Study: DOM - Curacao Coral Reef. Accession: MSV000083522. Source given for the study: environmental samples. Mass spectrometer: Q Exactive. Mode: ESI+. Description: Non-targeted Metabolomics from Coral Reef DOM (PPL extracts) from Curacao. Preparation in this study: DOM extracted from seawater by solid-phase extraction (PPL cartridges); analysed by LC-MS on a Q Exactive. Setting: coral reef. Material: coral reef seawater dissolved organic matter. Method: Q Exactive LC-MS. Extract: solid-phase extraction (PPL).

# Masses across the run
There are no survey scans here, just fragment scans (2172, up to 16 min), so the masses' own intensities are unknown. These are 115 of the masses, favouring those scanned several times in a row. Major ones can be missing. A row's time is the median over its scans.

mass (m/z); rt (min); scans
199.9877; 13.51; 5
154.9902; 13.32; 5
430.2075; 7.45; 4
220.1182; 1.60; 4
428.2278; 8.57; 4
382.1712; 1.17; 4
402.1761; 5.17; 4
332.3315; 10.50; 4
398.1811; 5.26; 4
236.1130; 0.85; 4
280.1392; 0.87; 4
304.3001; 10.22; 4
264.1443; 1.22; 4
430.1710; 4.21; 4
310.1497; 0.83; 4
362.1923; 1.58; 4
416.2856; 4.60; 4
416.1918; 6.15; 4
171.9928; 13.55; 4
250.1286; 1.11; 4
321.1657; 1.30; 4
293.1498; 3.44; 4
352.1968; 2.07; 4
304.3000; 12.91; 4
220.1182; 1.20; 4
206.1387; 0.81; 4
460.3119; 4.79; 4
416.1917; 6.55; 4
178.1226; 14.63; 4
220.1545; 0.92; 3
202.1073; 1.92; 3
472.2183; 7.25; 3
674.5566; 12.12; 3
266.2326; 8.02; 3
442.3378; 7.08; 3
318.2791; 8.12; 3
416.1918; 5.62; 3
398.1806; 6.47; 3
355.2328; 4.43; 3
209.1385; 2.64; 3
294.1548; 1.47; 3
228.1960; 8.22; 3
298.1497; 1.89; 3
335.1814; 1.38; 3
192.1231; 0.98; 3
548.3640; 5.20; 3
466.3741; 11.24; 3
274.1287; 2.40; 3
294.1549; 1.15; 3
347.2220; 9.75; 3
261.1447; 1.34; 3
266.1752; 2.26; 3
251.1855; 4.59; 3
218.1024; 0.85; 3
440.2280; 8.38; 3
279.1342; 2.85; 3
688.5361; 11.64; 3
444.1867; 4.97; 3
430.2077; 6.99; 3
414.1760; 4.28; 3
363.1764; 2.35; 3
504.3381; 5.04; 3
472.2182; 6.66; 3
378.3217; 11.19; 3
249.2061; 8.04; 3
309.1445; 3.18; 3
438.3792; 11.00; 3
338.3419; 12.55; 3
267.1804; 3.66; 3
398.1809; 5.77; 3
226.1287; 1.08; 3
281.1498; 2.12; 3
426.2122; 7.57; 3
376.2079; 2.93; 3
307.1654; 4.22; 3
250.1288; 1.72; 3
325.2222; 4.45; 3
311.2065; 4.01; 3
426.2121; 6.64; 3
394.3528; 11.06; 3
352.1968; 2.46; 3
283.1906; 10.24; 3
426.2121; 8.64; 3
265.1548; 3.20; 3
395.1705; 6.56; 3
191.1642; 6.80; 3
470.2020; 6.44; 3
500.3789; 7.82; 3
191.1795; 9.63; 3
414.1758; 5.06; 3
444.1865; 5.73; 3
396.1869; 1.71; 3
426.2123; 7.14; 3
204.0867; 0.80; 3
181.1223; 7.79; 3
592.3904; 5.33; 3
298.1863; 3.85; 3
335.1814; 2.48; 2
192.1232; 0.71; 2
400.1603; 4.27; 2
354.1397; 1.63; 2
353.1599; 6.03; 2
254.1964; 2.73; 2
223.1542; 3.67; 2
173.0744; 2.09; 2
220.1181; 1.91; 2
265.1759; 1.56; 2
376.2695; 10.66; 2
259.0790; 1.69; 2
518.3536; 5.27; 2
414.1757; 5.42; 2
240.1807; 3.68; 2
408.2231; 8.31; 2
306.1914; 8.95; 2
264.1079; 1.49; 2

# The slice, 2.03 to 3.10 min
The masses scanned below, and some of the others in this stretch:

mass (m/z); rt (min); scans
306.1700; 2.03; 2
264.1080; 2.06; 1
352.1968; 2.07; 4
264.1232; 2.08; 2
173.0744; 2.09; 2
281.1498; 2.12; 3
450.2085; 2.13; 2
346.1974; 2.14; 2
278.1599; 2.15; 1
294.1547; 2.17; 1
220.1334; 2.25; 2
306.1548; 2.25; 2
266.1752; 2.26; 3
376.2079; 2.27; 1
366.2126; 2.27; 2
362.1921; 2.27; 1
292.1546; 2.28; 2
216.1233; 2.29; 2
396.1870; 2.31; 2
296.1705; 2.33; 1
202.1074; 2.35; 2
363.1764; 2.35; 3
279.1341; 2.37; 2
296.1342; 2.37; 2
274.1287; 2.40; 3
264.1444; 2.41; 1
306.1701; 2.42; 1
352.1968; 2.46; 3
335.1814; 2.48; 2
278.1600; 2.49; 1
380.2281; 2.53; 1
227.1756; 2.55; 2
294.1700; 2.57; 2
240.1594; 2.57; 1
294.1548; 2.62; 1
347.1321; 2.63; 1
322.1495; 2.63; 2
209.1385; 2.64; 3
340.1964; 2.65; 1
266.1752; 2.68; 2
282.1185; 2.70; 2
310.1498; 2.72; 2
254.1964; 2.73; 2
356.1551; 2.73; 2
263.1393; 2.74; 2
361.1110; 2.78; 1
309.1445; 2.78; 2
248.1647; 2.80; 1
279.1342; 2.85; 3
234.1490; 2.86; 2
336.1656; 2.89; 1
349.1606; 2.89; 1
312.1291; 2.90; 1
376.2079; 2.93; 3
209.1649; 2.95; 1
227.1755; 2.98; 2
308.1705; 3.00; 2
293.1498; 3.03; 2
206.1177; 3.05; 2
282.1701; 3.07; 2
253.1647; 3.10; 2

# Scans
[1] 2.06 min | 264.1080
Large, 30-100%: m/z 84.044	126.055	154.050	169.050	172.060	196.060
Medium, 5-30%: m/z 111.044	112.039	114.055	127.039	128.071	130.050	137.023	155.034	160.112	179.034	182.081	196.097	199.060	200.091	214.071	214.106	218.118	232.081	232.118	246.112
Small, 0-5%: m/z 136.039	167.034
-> Ion C10H18NO7+, likely [M+H]+ of C10H17NO7; structure open.
Peak assignments: 84.044 = C4H6NO+ loss of C6H12O6; 111.044 = C6H7O2+ loss of C4H11NO5; 112.039 = C5H6NO2+ loss of C5H12O5; 114.055 = C5H8NO2+ loss of C5H10O5; 126.055 = C6H8NO2+ loss of C4H10O5; 127.039 = C6H7O3+ loss of C4H11NO4; 128.071 = C6H10NO2+ loss of C4H8O5; 130.050 = C5H8NO3+ loss of C5H10O4; 136.039 = C7H6NO2+; 137.023 = C7H5O3+; 154.050 = C7H8NO3+; 155.034 = C7H7O4+; 167.034 = C8H7O4+; 169.050 = C8H9O4+; 172.060 = C7H10NO4+ loss of C3H8O3; 179.034 = C9H7O4+; 182.081 = C9H12NO3+; 196.060 = C9H10NO4+; 199.060 = C9H11O5+; 200.091 = C9H14NO4+ loss of CH2O2 + H2O; 214.071 = C9H12NO5+; 232.081 = C9H14NO6+ loss of CH4O

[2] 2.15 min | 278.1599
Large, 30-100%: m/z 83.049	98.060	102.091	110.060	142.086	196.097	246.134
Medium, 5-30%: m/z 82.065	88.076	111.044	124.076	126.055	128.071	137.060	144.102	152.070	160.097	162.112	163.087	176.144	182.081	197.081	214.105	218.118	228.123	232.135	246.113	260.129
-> Ion C12H24NO6+, likely [M+H]+ of C12H23NO6; structure open.
Peak assignments: 82.065 = C5H8N+ loss of C7H16O6; 83.049 = C5H7O+ loss of C7H17NO5; 88.076 = C4H10NO+ loss of C8H14O5; 98.060 = C5H8NO+ loss of C7H16O5; 102.091 = C5H12NO+ loss of C7H12O5; 110.060 = C6H8NO+; 111.044 = C6H7O2+; 124.076 = C7H10NO+; 126.055 = C6H8NO2+; 128.071 = C6H10NO2+ loss of C6H14O4; 137.060 = C8H9O2+; 142.086 = C7H12NO2+ loss of C5H12O4; 144.102 = C7H14NO2+ loss of C5H10O4; 152.070 = C8H10NO2+; 160.097 = C7H14NO3+ loss of C5H10O3; 162.112 = C7H16NO3+ loss of C5H8O3; 182.081 = C9H12NO3+; 196.097 = C10H14NO3+; 197.081 = C10H13O4+; 228.123 = C11H18NO4+; 246.134 = C11H20NO5+ loss of CH4O

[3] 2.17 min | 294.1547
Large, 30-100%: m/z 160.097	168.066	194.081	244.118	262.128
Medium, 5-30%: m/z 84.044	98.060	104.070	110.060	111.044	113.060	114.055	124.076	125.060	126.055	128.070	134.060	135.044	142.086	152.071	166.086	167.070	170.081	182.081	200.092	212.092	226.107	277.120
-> Ion C12H24NO7+, likely [M+H]+ of C12H23NO7; structure open.
Peak assignments: 84.044 = C4H6NO+; 98.060 = C5H8NO+ loss of C7H16O6; 104.070 = C4H10NO2+ loss of C8H14O5; 110.060 = C6H8NO+; 111.044 = C6H7O2+; 113.060 = C6H9O2+ loss of C6H15NO5; 114.055 = C5H8NO2+ loss of C7H16O5; 124.076 = C7H10NO+; 125.060 = C7H9O2+; 126.055 = C6H8NO2+; 128.070 = C6H10NO2+ loss of C6H14O5; 134.060 = C8H8NO+; 135.044 = C8H7O2+; 142.086 = C7H12NO2+ loss of C5H12O5; 152.071 = C8H10NO2+; 160.097 = C7H14NO3+ loss of C5H10O4; 166.086 = C9H12NO2+; 167.070 = C9H11O3+; 182.081 = C9H12NO3+; 194.081 = C10H12NO3+; 200.092 = C9H14NO4+; 212.092 = C10H14NO4+; 226.107 = C11H16NO4+; 244.118 = C11H18NO5+; 262.128 = C11H20NO6+ loss of CH4O

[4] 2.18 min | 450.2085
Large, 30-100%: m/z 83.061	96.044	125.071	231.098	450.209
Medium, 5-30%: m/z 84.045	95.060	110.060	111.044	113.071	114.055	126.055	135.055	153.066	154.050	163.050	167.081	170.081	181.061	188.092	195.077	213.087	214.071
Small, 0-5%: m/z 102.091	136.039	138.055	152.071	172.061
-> Ranked ion formulas (unconfirmed): C18H32N3O10+ 0.71. If right, neutral C18H31N3O10, [M+H]+. If C18H32N3O10+: fragments: 231.098 C9H15N2O5+, 214.071 C9H12NO5+, 213.087 C9H13N2O4+, 195.077 C9H11N2O3+, 188.092 C8H14NO4+, 181.061 C8H9N2O3+, 172.061 C7H10NO4+, 170.081 C8H12NO3+, 167.081 C8H11N2O2+, 163.050 C8H7N2O2+, 154.050 C7H8NO3+, 153.066 C7H9N2O2+, 138.055 C7H8NO2+, 136.039 C7H6NO2+, 135.055 C7H7N2O+, 126.055 C6H8NO2+, 125.071 C6H9N2O+, 114.055 C5H8NO2+, 113.071 C5H9N2O+, 111.044 C6H7O2+, 110.060 C6H8NO+, 102.091 C5H12NO+, 96.044 C5H6NO+, 95.060 C5H7N2+, 84.045 C4H6NO+, 83.061 C4H7N2+.

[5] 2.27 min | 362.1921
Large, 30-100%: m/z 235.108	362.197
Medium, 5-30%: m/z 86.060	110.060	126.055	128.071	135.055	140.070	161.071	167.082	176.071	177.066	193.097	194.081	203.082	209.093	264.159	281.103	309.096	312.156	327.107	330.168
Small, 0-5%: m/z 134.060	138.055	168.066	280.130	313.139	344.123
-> Fragments with one fitting formula: 167.082 C8H11N2O2+, 138.055 C7H8NO2+, 128.071 C6H10NO2+, 126.055 C6H8NO2+, 110.060 C6H8NO+, 86.060 C4H8NO+. Ranked ion formulas (unconfirmed): C15H28N3O7+ 0.12.

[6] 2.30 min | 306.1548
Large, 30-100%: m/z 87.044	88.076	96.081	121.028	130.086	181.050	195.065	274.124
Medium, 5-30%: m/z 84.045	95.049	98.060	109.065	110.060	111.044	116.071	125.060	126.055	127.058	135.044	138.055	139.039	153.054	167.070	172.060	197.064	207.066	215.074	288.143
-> Composition C13H24NO7+; not identified further. This scan alone may not settle the call.
Peak assignments: 84.045 = C4H6NO+; 87.044 = C4H7O2+; 88.076 = C4H10NO+; 95.049 = C6H7O+; 96.081 = C6H10N+; 98.060 = C5H8NO+; 109.065 = C7H9O+ loss of C6H15NO6; 110.060 = C6H8NO+ loss of C7H16O6; 111.044 = C6H7O2+ loss of C7H17NO5; 116.071 = C5H10NO2+ loss of C8H14O5; 121.028 = C7H5O2+; 125.060 = C7H9O2+ loss of C6H15NO5; 126.055 = C6H8NO2+ loss of C7H16O5; 130.086 = C6H12NO2+ loss of C7H12O5; 135.044 = C8H7O2+; 138.055 = C7H8NO2+; 139.039 = C7H7O3+; 153.054 = C8H9O3+; 167.070 = C9H11O3+; 172.060 = C7H10NO4+ loss of C6H14O3; 195.065 = C10H11O4+; 207.066 = C11H11O4+; 288.143 = C13H22NO6+ loss of H2O

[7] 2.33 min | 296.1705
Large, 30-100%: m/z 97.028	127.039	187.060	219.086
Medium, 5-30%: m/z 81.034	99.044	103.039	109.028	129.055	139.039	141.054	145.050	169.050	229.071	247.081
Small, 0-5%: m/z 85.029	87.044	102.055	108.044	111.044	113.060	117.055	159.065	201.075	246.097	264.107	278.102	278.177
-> Best ion formula, uncertain: C12H26NO7+.
Peak assignments: 81.034 = C5H5O+; 85.029 = C4H5O2+; 97.028 = C5H5O2+; 99.044 = C5H7O2+; 103.039 = C4H7O3+ loss of C8H19NO4; 109.028 = C6H5O2+; 127.039 = C6H7O3+; 129.055 = C6H9O3+; 139.039 = C7H7O3+; 141.054 = C7H9O3+; 145.050 = C6H9O4+; 219.086 = C9H15O6+

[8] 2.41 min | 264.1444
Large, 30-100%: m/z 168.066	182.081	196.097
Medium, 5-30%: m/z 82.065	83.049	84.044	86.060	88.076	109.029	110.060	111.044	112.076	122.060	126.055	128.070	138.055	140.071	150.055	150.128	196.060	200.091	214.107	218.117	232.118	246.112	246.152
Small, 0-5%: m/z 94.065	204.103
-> Ion C11H22NO6+, likely [M+H]+ of C11H21NO6; structure open.
Peak assignments: 82.065 = C5H8N+ loss of C6H14O6; 83.049 = C5H7O+ loss of C6H15NO5; 84.044 = C4H6NO+ loss of C7H16O5; 86.060 = C4H8NO+ loss of C7H14O5; 88.076 = C4H10NO+ loss of C7H12O5; 94.065 = C6H8N+; 109.029 = C6H5O2+; 110.060 = C6H8NO+; 111.044 = C6H7O2+; 112.076 = C6H10NO+ loss of C5H12O5; 122.060 = C7H8NO+; 126.055 = C6H8NO2+; 128.070 = C6H10NO2+ loss of C5H12O4; 138.055 = C7H8NO2+; 140.071 = C7H10NO2+; 150.055 = C8H8NO2+; 150.128 = C10H16N+; 168.066 = C8H10NO3+; 182.081 = C9H12NO3+; 196.097 = C10H14NO3+; 200.091 = C9H14NO4+; 214.107 = C10H16NO4+; 232.118 = C10H18NO5+ loss of CH4O

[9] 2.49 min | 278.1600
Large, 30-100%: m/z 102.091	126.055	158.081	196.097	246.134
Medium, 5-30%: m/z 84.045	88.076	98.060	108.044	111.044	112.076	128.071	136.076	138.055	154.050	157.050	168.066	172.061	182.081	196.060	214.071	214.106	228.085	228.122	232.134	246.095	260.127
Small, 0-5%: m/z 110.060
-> Ion C12H24NO6+, likely [M+H]+ of C12H23NO6; structure open.
Peak assignments: 84.045 = C4H6NO+ loss of C8H18O5; 88.076 = C4H10NO+ loss of C8H14O5; 98.060 = C5H8NO+ loss of C7H16O5; 102.091 = C5H12NO+ loss of C7H12O5; 108.044 = C6H6NO+; 110.060 = C6H8NO+; 111.044 = C6H7O2+; 112.076 = C6H10NO+ loss of C6H14O5; 126.055 = C6H8NO2+; 128.071 = C6H10NO2+ loss of C6H14O4; 136.076 = C8H10NO+; 138.055 = C7H8NO2+; 158.081 = C7H12NO3+ loss of C5H12O3; 182.081 = C9H12NO3+; 196.097 = C10H14NO3+; 214.106 = C10H16NO4+; 228.122 = C11H18NO4+; 246.134 = C11H20NO5+ loss of CH4O

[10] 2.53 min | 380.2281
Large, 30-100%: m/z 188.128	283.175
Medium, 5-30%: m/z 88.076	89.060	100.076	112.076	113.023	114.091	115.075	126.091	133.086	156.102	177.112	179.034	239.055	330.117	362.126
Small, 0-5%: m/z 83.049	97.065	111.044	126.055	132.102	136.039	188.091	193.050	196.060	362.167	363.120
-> Best ion formula, uncertain: C17H34NO8+.
Peak assignments: 88.076 = C4H10NO+; 89.060 = C4H9O2+; 100.076 = C5H10NO+; 111.044 = C6H7O2+; 112.076 = C6H10NO+; 113.023 = C5H5O3+; 114.091 = C6H12NO+; 115.075 = C6H11O2+; 126.055 = C6H8NO2+; 126.091 = C7H12NO+; 133.086 = C6H13O3+; 156.102 = C8H14NO2+; 177.112 = C8H17O4+; 179.034 = C9H7O4+; 188.128 = C9H18NO3+ loss of C8H16O5; 283.175 = C12H27O7+ loss of C5H7NO

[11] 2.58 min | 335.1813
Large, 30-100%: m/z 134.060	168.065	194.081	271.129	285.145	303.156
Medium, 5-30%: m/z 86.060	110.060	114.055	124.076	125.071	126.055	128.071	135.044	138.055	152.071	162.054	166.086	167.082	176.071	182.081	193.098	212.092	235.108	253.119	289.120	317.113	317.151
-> Best ion formula, uncertain: C14H27N2O7+. Another ion of the same compound would help confirm this.
Peak assignments: 86.060 = C4H8NO+; 110.060 = C6H8NO+; 114.055 = C5H8NO2+; 124.076 = C7H10NO+; 125.071 = C6H9N2O+; 126.055 = C6H8NO2+; 128.071 = C6H10NO2+; 134.060 = C8H8NO+; 135.044 = C8H7O2+; 138.055 = C7H8NO2+; 152.071 = C8H10NO2+; 162.054 = C9H8NO2+; 166.086 = C9H12NO2+; 167.082 = C8H11N2O2+; 168.065 = C8H10NO3+; 176.071 = C10H10NO2+; 182.081 = C9H12NO3+; 235.108 = C12H15N2O3+; 253.119 = C12H17N2O4+; 271.129 = C12H19N2O5+; 285.145 = C13H21N2O5+

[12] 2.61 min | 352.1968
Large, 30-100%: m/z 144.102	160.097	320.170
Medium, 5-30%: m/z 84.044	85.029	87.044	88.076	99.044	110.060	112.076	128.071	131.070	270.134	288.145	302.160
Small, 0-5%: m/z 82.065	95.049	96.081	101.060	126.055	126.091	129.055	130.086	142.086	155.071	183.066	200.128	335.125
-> Precursor loses CH4O to 320.170. Ranked ion formulas (unconfirmed): C15H30NO8+ 0.90. If C15H30NO8+: assigned ions: 320.170 C14H26NO7+, 302.160 C14H24NO6+, 288.145 C13H22NO6+, 270.134 C13H20NO5+, 200.128 C10H18NO3+, 183.066 C9H11O4+, 160.097 C7H14NO3+, 155.071 C8H11O3+, 131.070 C6H11O3+, 129.055 C6H9O3+, 101.060 C5H9O2+, 99.044 C5H7O2+, 95.049 C6H7O+, 87.044 C4H7O2+, 85.029 C4H5O2+.

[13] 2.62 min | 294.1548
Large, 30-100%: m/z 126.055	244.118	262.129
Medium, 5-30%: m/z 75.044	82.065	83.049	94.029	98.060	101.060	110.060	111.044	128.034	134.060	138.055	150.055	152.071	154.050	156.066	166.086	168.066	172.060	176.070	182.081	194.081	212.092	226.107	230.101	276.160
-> Ion C12H24NO7+, likely [M+H]+ of C12H23NO7; structure open.
Peak assignments: 75.044 = C3H7O2+; 82.065 = C5H8N+; 83.049 = C5H7O+; 94.029 = C5H4NO+; 98.060 = C5H8NO+ loss of C7H16O6; 101.060 = C5H9O2+ loss of C7H15NO5; 110.060 = C6H8NO+; 111.044 = C6H7O2+; 126.055 = C6H8NO2+; 128.034 = C5H6NO3+; 134.060 = C8H8NO+; 138.055 = C7H8NO2+; 150.055 = C8H8NO2+; 152.071 = C8H10NO2+; 154.050 = C7H8NO3+; 156.066 = C7H10NO3+; 166.086 = C9H12NO2+; 176.070 = C10H10NO2+; 182.081 = C9H12NO3+; 194.081 = C10H12NO3+; 212.092 = C10H14NO4+; 226.107 = C11H16NO4+; 244.118 = C11H18NO5+; 262.129 = C11H20NO6+ loss of CH4O

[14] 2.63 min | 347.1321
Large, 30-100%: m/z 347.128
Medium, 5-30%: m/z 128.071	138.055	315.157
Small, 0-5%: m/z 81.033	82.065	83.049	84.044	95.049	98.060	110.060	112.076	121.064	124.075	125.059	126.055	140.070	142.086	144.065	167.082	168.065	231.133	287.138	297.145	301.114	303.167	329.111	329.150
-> Fragments with one fitting formula: 167.082 C8H11N2O2+, 144.065 C6H10NO3+, 142.086 C7H12NO2+, 138.055 C7H8NO2+, 128.071 C6H10NO2+, 126.055 C6H8NO2+, 125.059 C7H9O2+, 124.075 C7H10NO+, 121.064 C8H9O+, 112.076 C6H10NO+, 110.060 C6H8NO+, 98.060 C5H8NO+, 95.049 C6H7O+, 84.044 C4H6NO+, 83.049 C5H7O+, 82.065 C5H8N+, 81.033 C5H5O+. Commonly read as 84.044 (glutamate or glutamine fragment), though other structures fit.

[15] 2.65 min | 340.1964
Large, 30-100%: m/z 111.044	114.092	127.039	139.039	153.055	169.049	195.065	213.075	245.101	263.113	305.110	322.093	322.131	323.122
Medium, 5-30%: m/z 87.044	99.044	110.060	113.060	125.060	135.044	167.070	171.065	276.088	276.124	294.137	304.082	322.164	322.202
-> Fragments with one fitting formula: 139.039 C7H7O3+, 127.039 C6H7O3+, 125.060 C7H9O2+, 114.092 C6H12NO+, 113.060 C6H9O2+, 111.044 C6H7O2+, 110.060 C6H8NO+, 99.044 C5H7O2+, 87.044 C4H7O2+.

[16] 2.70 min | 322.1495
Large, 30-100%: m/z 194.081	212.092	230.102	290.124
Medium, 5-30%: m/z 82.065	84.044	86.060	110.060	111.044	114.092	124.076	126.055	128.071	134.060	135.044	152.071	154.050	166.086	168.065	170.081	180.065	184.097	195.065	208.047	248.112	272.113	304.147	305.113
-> Best ion formula, uncertain: C13H24NO8+.
Peak assignments: 82.065 = C5H8N+; 84.044 = C4H6NO+; 86.060 = C4H8NO+; 110.060 = C6H8NO+; 111.044 = C6H7O2+; 114.092 = C6H12NO+; 124.076 = C7H10NO+ loss of C6H14O7; 126.055 = C6H8NO2+ loss of C7H16O6; 128.071 = C6H10NO2+ loss of C7H14O6; 134.060 = C8H8NO+; 135.044 = C8H7O2+; 152.071 = C8H10NO2+; 154.050 = C7H8NO3+; 166.086 = C9H12NO2+; 168.065 = C8H10NO3+; 170.081 = C8H12NO3+ loss of C5H12O5; 184.097 = C9H14NO3+ loss of C4H10O5; 194.081 = C10H12NO3+; 195.065 = C10H11O4+; 212.092 = C10H14NO4+; 230.102 = C10H16NO5+ loss of C3H8O3; 248.112 = C10H18NO6+ loss of C3H6O2; 272.113 = C12H18NO6+; 290.124 = C12H20NO7+ loss of CH4O
Possible structures (probability): COC1OC(C)C(NC(=O)C(O)CCOC(C)=O)C(O)C1O as [M+H]+, p=0.19; Camiglibose, COC1OC(CN2CC(O)C(O)C(O)C2CO)C(O)C(O)C1O as [M+H-H2O]+, p=0.14; COC1OC(C)C(NC(=O)C(CCO)OC(C)=O)C(O)C1O as [M+H]+, p=0.08; something else, p=0.59

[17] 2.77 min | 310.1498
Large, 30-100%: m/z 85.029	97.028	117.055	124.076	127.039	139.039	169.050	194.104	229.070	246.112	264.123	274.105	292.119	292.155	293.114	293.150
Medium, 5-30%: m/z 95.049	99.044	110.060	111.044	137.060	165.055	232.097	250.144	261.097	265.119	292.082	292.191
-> Best ion formula, uncertain: C12H24NO8+. This spectrum alone may not be enough to confirm it.
Peak assignments: 85.029 = C4H5O2+; 95.049 = C6H7O+; 97.028 = C5H5O2+; 99.044 = C5H7O2+; 111.044 = C6H7O2+; 117.055 = C5H9O3+ loss of C7H15NO5; 127.039 = C6H7O3+; 137.060 = C8H9O2+; 139.039 = C7H7O3+; 165.055 = C9H9O3+; 169.050 = C8H9O4+; 229.070 = C10H13O6+; 261.097 = C11H17O7+; 274.105 = C12H18O7+•

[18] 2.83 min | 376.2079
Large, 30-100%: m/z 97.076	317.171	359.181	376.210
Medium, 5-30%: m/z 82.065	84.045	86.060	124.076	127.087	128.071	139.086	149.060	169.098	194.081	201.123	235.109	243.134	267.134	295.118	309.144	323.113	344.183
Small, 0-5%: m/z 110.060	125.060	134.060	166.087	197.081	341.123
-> Formula only (level 4): ion C16H30N3O7+; adduct uncertain.
Peak assignments: 82.065 = C5H8N+; 84.045 = C4H6NO+; 86.060 = C4H8NO+; 97.076 = C5H9N2+; 110.060 = C6H8NO+; 124.076 = C7H10NO+; 125.060 = C7H9O2+; 127.087 = C6H11N2O+; 128.071 = C6H10NO2+; 134.060 = C8H8NO+; 139.086 = C7H11N2O+; 149.060 = C9H9O2+; 166.087 = C9H12NO2+; 169.098 = C8H13N2O2+; 194.081 = C10H12NO3+; 197.081 = C10H13O4+ loss of C6H17N3O3; 201.123 = C9H17N2O3+ loss of C7H13NO4; 243.134 = C11H19N2O4+ loss of C5H11NO3; 267.134 = C13H19N2O4+; 309.144 = C15H21N2O5+; 317.171 = C14H25N2O6+ loss of C2H5NO; 359.181 = C16H27N2O7+ loss of NH3; 376.210 = C16H30N3O7+ (precursor)

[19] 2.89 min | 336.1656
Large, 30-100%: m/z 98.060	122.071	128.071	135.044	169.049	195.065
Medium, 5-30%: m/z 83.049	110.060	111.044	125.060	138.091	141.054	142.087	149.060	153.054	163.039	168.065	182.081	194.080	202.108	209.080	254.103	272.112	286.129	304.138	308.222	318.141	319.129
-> Likely calcium adduct ion: CaC9H29N4O5Na+.

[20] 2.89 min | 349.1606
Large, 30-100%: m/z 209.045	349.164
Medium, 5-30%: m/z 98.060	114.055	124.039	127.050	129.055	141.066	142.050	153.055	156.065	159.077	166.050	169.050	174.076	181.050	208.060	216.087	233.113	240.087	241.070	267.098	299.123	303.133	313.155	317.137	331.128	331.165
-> Fragments with one fitting formula: 174.076 C7H12NO4+, 169.050 C8H9O4+, 159.077 C6H11N2O3+, 156.065 C7H10NO3+, 153.055 C8H9O3+, 142.050 C6H8NO3+, 141.066 C6H9N2O2+, 129.055 C6H9O3+, 127.050 C5H7N2O2+, 124.039 C6H6NO2+, 114.055 C5H8NO2+, 98.060 C5H8NO+.

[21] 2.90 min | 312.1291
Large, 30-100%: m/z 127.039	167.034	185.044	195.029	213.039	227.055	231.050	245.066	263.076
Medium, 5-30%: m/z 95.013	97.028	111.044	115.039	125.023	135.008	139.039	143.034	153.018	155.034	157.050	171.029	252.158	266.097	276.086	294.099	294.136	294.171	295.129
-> Ion C11H22NO9+, likely [M+NH4]+ of C11H18O9; structure open.
Peak assignments: 95.013 = C5H3O2+; 97.028 = C5H5O2+; 111.044 = C6H7O2+; 115.039 = C5H7O3+ loss of C6H15NO6; 125.023 = C6H5O3+; 127.039 = C6H7O3+; 139.039 = C7H7O3+; 143.034 = C6H7O4+; 153.018 = C7H5O4+; 155.034 = C7H7O4+; 157.050 = C7H9O4+; 167.034 = C8H7O4+; 171.029 = C7H7O5+; 185.044 = C8H9O5+; 195.029 = C9H7O5+; 213.039 = C9H9O6+; 227.055 = C10H11O6+; 231.050 = C9H11O7+; 245.066 = C10H13O7+; 263.076 = C10H15O8+

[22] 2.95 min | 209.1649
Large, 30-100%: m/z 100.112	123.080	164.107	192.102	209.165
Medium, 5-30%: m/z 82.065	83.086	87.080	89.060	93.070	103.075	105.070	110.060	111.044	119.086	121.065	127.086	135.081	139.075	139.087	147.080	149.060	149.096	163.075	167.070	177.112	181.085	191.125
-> Composition C12H21N2O+; not identified further.
Peak assignments: 82.065 = C5H8N+ loss of C7H13NO; 83.086 = C6H11+ loss of C6H10N2O; 87.080 = C5H11O+ loss of C7H10N2; 93.070 = C7H9+ loss of C5H12N2O; 100.112 = C6H14N+ loss of C6H7NO; 105.070 = C8H9+ loss of C4H12N2O; 110.060 = C6H8NO+ loss of C6H13N; 119.086 = C9H11+ loss of C3H10N2O; 121.065 = C8H9O+ loss of C4H12N2; 123.080 = C8H11O+ loss of C4H10N2; 127.086 = C6H11N2O+ loss of C6H10; 135.081 = C9H11O+ loss of C3H10N2; 139.087 = C7H11N2O+ loss of C5H10; 149.096 = C10H13O+ loss of C2H8N2; 164.107 = C10H14NO+ loss of C2H7N; 209.165 = C12H21N2O+ (precursor)

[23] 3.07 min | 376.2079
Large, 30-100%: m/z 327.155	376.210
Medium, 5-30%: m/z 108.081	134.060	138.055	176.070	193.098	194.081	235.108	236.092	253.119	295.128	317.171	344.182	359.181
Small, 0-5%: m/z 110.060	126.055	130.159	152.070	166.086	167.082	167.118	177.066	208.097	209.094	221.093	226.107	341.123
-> Precursor ion composition C16H30N3O7+; no structure assigned.
Peak assignments: 108.081 = C7H10N+; 110.060 = C6H8NO+; 126.055 = C6H8NO2+; 130.159 = C8H20N+; 134.060 = C8H8NO+; 138.055 = C7H8NO2+; 152.070 = C8H10NO2+; 166.086 = C9H12NO2+; 167.082 = C8H11N2O2+; 167.118 = C9H15N2O+; 176.070 = C10H10NO2+; 177.066 = C9H9N2O2+; 193.098 = C10H13N2O2+; 194.081 = C10H12NO3+; 226.107 = C11H16NO4+ loss of C5H14N2O3; 317.171 = C14H25N2O6+ loss of C2H5NO; 327.155 = C15H23N2O6+; 344.182 = C15H26N3O6+ loss of CH4O; 359.181 = C16H27N2O7+ loss of NH3; 376.210 = C16H30N3O7+ (precursor)

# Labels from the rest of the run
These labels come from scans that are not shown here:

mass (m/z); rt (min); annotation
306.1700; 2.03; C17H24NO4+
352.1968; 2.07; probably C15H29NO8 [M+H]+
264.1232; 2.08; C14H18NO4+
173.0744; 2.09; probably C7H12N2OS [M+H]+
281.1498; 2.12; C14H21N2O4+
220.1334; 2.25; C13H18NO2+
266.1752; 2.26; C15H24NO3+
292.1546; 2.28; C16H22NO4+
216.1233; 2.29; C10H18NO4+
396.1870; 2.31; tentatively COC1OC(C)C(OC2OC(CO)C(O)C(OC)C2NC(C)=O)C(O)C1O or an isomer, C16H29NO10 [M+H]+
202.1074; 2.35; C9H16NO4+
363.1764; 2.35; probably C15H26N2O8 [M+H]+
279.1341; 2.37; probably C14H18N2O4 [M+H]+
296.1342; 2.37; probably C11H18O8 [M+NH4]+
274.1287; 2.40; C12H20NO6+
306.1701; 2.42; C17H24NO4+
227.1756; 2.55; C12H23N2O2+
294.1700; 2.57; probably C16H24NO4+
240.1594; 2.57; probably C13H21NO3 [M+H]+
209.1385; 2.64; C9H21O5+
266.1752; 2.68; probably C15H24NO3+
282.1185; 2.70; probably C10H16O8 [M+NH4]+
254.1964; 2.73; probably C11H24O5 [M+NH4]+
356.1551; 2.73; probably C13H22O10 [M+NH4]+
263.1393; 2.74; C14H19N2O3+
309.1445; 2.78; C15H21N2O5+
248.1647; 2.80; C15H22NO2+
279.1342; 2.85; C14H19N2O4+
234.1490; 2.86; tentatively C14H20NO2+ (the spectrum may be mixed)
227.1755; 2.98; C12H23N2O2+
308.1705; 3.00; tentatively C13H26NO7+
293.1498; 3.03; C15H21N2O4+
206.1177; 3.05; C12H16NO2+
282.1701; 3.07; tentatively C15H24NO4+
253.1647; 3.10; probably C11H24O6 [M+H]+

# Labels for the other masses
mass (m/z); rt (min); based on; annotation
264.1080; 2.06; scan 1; probably C10H17NO7 [M+H]+
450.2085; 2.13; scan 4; no label
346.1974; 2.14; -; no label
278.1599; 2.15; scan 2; probably C12H23NO6 [M+H]+
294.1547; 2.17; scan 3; probably C12H23NO7 [M+H]+
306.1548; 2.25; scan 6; probably C13H24NO7+
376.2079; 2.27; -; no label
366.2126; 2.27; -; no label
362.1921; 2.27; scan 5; no label
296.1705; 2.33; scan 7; tentatively C12H26NO7+
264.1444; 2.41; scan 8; probably C11H21NO6 [M+H]+
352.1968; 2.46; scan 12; no label
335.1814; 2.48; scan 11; tentatively C14H27N2O7+
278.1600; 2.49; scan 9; probably C12H23NO6 [M+H]+
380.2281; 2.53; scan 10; tentatively C17H34NO8+
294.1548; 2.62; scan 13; probably C12H23NO7 [M+H]+
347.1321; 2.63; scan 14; no label
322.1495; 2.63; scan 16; tentatively C13H24NO8+
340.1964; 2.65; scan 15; no label
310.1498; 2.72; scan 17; tentatively C12H24NO8+
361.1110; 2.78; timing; probably [M+Na]+ of the molecule that gives 356.1551 (C13H22O10)
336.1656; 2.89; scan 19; probably a calcium adduct ion
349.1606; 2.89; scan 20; no label
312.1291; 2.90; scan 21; probably C11H18O9 [M+NH4]+
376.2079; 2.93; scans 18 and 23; C16H30N3O7+
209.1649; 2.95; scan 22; C12H21N2O+

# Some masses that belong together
- At 2.73 min, 2 masses probably come from one molecule, C13H22O10: 356.1551 [M+NH4]+ and 361.1110 [M+Na]+.